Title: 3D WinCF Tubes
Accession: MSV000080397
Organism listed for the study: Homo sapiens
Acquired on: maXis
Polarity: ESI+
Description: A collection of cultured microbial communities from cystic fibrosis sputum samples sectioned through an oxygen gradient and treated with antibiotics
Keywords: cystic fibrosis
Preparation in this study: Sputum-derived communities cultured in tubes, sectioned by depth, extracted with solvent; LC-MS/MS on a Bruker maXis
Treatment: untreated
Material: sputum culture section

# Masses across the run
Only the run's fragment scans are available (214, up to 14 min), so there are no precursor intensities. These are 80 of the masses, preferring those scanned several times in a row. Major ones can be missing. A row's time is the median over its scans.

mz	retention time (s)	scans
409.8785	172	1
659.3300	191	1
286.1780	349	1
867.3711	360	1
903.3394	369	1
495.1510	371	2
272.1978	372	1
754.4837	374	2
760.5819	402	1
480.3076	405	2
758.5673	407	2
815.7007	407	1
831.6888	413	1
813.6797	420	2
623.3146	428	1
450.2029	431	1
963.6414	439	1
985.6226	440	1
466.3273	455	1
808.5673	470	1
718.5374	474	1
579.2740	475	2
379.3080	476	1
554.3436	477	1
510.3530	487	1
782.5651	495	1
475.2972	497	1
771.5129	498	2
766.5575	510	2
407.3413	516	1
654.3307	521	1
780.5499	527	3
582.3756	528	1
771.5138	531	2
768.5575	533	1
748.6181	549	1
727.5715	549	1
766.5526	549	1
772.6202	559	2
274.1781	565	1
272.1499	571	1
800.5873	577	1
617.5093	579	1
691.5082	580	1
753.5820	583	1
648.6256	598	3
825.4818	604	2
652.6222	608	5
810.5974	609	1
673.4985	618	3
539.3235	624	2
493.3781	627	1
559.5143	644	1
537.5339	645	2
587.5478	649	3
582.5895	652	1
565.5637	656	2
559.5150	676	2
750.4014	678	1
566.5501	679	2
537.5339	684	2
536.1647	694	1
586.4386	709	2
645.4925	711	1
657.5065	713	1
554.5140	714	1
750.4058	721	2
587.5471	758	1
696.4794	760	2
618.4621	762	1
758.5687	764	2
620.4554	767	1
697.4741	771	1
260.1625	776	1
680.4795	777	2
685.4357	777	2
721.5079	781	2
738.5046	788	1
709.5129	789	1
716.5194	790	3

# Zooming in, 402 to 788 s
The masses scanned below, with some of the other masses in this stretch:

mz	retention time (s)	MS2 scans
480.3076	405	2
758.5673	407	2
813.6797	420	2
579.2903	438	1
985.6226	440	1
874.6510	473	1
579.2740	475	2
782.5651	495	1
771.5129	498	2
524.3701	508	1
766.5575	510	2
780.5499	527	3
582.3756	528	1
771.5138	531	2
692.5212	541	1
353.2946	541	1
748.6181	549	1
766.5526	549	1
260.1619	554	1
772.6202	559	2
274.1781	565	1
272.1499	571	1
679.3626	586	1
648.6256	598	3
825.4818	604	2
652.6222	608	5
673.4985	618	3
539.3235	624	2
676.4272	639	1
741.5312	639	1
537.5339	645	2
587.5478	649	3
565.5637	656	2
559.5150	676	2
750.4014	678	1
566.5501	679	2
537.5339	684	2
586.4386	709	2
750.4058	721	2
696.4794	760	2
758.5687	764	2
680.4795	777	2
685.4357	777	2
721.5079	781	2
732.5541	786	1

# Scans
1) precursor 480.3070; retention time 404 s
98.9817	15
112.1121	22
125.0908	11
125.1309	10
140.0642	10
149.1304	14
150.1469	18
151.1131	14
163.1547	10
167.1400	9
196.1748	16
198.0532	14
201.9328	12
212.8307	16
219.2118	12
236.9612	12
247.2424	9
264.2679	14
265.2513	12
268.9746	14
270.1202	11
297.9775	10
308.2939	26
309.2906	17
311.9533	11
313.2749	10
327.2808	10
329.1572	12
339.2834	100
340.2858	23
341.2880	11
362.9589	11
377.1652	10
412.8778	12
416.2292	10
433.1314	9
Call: Best ion formula, uncertain: C23H47NO7P+.

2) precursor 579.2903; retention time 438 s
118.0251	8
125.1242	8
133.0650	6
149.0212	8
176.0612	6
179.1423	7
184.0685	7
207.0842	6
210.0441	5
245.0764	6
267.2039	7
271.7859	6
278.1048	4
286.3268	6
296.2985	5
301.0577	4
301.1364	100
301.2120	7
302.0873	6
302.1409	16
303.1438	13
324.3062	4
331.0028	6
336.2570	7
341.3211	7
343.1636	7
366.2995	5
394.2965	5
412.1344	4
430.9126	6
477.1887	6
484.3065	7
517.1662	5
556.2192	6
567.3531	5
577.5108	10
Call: Best ion formula, uncertain: C32H44NaO8+. A better scan would help confirm this. Much of the strong signal is not assigned to this ion.

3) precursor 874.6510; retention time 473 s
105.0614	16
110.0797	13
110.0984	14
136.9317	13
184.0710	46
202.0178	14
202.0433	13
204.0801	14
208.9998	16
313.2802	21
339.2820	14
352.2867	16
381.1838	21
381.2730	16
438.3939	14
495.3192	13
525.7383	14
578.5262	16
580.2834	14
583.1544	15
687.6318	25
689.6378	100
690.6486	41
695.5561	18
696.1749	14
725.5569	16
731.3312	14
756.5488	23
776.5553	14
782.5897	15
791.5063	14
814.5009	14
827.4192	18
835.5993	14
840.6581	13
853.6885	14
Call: Fragments are those of a phosphatidylserine. Mass fits PS 42:1, C48H92NO10P, as [M+H]+.
Peak assignments:
- 782.5897: C41H85NO10P+ (C7H8 lost)
- 776.5553: C45H79NO7P+
- 756.5488: C42H79NO8P+
- 690.6486: C41H89NO4P+
- 687.6318: C45H83O4+
- 578.5262: C33H73NO4P+
- 438.3939: C27H52NO3+
- 381.2730: C19H42O5P+
- 208.9998: C9H6O4P+
- 204.0801: C15H10N+

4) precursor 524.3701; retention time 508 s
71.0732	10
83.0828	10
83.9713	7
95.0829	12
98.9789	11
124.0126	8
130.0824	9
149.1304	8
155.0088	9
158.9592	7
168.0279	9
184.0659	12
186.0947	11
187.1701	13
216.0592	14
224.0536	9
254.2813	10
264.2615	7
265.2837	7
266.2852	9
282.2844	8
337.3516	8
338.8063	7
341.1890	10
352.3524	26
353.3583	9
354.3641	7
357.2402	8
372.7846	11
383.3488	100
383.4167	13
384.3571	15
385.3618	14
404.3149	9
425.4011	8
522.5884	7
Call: LPE 21:0, C26H54NO7P, [M+H]+; lysophosphatidylethanolamine by its class-specific fragments.
Peak assignments:
- 404.3149: C25H42NO3+
- 383.3488: C24H47O3+
- 357.2402: C16H38O6P+
- 266.2852: C18H36N+
- 254.2813: C17H36N+
- 187.1701: C11H23O2+
- 168.0279: C7H6NO4+
- 155.0088: C3H8O5P+

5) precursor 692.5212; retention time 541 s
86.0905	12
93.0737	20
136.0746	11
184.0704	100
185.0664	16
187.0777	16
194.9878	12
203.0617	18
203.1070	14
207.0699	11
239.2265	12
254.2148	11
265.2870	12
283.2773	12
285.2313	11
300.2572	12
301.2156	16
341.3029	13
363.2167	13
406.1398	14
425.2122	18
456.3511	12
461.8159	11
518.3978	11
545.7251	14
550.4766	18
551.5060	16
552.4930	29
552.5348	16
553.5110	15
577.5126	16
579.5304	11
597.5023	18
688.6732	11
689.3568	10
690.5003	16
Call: Best ion formula, uncertain: C37H75NO8P+.

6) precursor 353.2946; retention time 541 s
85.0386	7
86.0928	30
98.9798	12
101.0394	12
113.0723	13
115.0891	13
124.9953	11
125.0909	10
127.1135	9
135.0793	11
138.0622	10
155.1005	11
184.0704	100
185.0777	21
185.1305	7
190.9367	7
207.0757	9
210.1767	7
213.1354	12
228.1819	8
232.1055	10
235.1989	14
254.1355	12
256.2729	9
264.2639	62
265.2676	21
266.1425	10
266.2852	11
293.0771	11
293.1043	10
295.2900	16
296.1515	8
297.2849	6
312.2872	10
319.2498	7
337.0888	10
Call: Low-mass fragments fit 101.0394 C8H5+, 85.0386 C3H5N2O+.

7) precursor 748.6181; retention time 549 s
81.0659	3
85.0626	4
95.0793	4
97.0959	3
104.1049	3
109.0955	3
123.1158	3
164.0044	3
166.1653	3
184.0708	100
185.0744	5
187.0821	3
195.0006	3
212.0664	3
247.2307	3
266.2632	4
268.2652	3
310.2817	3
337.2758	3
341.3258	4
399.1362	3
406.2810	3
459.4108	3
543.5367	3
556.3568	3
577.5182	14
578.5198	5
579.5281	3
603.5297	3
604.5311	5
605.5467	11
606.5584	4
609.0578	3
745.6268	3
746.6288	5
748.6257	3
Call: Lipid: PC O-34:0 (C42H86NO7P, [M+H]+).
Peak assignments:
- 748.6257: precursor
- 605.5467: C39H73O4+

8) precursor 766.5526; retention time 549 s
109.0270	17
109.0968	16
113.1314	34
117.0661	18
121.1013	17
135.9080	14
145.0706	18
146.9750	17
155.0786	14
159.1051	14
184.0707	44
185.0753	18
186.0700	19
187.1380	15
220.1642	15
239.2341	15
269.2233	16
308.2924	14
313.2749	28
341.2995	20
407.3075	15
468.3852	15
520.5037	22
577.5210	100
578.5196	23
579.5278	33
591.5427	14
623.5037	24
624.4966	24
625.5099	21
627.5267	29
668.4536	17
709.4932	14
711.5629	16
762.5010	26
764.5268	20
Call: Low-mass fragments fit 121.1013 C9H13+, 113.1314 C8H17+.

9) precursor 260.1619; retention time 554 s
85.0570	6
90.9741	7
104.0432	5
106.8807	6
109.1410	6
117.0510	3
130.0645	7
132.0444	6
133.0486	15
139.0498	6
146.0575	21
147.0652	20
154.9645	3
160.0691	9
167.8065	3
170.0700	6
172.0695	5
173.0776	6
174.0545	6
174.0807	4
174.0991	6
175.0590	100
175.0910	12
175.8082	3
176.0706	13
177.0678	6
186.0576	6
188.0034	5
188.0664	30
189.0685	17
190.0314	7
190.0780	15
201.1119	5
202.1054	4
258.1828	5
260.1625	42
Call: The ion is C16H22NO2+. A better scan would help confirm this. Much of the strong signal is not assigned to this ion.

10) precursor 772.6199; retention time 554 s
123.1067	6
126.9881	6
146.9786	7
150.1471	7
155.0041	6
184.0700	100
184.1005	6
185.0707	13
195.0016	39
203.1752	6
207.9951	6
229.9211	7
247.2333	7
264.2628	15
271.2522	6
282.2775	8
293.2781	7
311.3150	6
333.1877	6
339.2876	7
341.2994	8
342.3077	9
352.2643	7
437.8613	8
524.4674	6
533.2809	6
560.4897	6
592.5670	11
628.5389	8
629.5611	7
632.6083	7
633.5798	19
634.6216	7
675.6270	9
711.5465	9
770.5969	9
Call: Best ion formula, uncertain: C44H87NO7P+.

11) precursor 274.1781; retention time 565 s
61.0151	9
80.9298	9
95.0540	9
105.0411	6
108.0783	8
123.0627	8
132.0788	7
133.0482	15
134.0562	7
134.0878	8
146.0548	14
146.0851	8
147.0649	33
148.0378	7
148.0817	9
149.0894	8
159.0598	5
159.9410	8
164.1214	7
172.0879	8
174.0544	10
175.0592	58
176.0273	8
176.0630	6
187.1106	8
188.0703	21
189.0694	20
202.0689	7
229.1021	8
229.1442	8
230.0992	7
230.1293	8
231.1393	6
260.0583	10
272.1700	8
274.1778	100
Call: Best ion formula, uncertain: C17H24NO2+. Much of the strong signal is not assigned to this ion.

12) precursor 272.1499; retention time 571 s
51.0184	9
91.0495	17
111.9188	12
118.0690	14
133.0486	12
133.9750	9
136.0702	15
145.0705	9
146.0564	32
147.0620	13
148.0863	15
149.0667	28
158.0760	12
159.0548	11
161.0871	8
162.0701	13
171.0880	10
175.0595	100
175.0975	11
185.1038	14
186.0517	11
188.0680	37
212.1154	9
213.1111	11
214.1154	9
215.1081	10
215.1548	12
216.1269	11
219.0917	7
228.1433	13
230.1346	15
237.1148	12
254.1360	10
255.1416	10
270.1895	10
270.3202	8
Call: Candidate ion formulas, none certain: C13H22NO5+, score 0.77. If right, neutral C13H21NO5, [M+H]+. If C13H22NO5+: fragments: 254.1360 C13H20NO4+, 213.1111 C11H17O4+, 175.0595 C7H11O5+, 133.0486 C5H9O4+.

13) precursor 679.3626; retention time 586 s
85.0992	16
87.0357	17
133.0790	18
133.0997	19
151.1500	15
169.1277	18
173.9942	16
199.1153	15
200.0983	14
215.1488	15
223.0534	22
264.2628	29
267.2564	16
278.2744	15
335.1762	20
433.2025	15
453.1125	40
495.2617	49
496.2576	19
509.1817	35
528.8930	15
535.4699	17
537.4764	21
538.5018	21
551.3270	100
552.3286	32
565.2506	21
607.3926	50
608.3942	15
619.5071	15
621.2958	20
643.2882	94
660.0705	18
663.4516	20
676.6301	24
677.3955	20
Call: Best ion formula, uncertain: C35H57N2O7P2+. This ion alone may not settle the call.

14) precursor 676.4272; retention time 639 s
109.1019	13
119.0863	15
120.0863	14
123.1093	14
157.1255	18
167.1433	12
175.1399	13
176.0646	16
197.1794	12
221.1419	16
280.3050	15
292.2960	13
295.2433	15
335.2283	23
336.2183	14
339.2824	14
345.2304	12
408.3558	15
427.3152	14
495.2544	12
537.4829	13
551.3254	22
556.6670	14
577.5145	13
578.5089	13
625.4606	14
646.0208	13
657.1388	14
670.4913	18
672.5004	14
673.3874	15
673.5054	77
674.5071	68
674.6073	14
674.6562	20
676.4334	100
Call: Low-mass fragments fit 119.0863 C9H11+, 109.1019 C8H13+.

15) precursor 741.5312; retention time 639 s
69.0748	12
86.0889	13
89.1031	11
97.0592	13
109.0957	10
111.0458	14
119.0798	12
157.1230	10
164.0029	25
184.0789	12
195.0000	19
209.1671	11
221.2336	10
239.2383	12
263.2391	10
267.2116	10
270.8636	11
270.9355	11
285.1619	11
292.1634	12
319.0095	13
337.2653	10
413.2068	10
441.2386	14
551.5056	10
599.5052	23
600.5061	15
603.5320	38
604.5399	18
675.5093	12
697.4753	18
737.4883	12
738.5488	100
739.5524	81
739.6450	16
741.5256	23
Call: Best ion formula, uncertain: C41H75NO8P+. What was isolated is the M+1 isotope of that ion.

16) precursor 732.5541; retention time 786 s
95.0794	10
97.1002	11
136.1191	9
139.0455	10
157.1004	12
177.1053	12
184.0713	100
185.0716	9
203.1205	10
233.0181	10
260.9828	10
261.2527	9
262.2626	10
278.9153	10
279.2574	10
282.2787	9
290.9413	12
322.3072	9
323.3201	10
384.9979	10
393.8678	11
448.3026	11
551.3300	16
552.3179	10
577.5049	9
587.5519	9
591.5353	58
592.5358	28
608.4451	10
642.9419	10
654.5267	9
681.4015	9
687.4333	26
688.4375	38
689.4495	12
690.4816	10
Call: The ion is C40H79NO8P+. (p = 0.97).
Peak assignments:
- 591.5353: C38H71O4+
- 587.5519: C36H76O3P+
- 322.3072: C21H40NO+
- 282.2787: C18H36NO+
- 233.0181: C8H10O6P+
- 157.1004: C12H13+
- 97.1002: C7H13+

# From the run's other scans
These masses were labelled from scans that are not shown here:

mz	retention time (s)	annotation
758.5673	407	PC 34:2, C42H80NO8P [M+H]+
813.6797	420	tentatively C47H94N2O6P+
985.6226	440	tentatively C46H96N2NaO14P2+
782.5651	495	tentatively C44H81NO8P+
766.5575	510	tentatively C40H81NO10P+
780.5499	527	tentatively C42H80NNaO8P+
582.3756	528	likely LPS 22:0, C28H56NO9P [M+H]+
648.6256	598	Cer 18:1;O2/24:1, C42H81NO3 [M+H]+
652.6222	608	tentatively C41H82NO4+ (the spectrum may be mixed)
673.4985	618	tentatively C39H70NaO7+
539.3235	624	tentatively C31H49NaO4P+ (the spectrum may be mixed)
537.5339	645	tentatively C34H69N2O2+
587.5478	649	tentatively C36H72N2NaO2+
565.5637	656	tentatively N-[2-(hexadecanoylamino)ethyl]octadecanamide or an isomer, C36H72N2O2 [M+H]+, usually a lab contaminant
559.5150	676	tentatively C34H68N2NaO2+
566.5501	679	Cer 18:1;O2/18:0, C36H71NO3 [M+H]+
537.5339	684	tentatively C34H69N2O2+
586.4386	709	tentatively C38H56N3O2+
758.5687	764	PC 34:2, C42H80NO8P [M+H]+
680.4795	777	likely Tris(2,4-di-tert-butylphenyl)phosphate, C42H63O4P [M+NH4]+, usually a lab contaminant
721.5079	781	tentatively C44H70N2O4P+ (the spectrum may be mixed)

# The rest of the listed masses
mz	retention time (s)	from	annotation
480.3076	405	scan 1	tentatively C23H47NO7P+
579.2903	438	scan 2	tentatively C32H44NaO8+ (the spectrum may be mixed)
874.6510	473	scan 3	PS 42:1, C48H92NO10P [M+H]+
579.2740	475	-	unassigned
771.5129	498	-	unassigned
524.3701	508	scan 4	LPE 21:0, C26H54NO7P [M+H]+
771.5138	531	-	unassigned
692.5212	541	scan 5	tentatively C37H75NO8P+
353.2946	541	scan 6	unassigned
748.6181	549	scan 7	PC O-34:0, C42H86NO7P [M+H]+
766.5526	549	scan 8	unassigned
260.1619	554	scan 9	probably C16H22NO2+ (the spectrum may be mixed)
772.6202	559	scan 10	tentatively C44H87NO7P+
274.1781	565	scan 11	tentatively C17H24NO2+ (the spectrum may be mixed)
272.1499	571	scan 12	unassigned
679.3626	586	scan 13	tentatively C35H57N2O7P2+
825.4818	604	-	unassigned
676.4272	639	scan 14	unassigned
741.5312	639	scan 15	perhaps an isotope peak of C41H75NO8P+
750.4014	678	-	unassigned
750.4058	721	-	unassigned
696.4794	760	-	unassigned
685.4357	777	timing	probably [M+Na]+ of the molecule that gives 680.4795 (likely Tris(2,4-di-tert-butylphenyl)phosphate), usually a lab contaminant
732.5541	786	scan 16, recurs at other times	C40H79NO8P+ (perhaps background, or a peak's tail)

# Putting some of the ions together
- At 777 s, 2 masses probably come from one molecule, likely Tris(2,4-di-tert-butylphenyl)phosphate (C42H63O4P), usually a lab contaminant: 680.4795 [M+NH4]+ and 685.4357 [M+Na]+.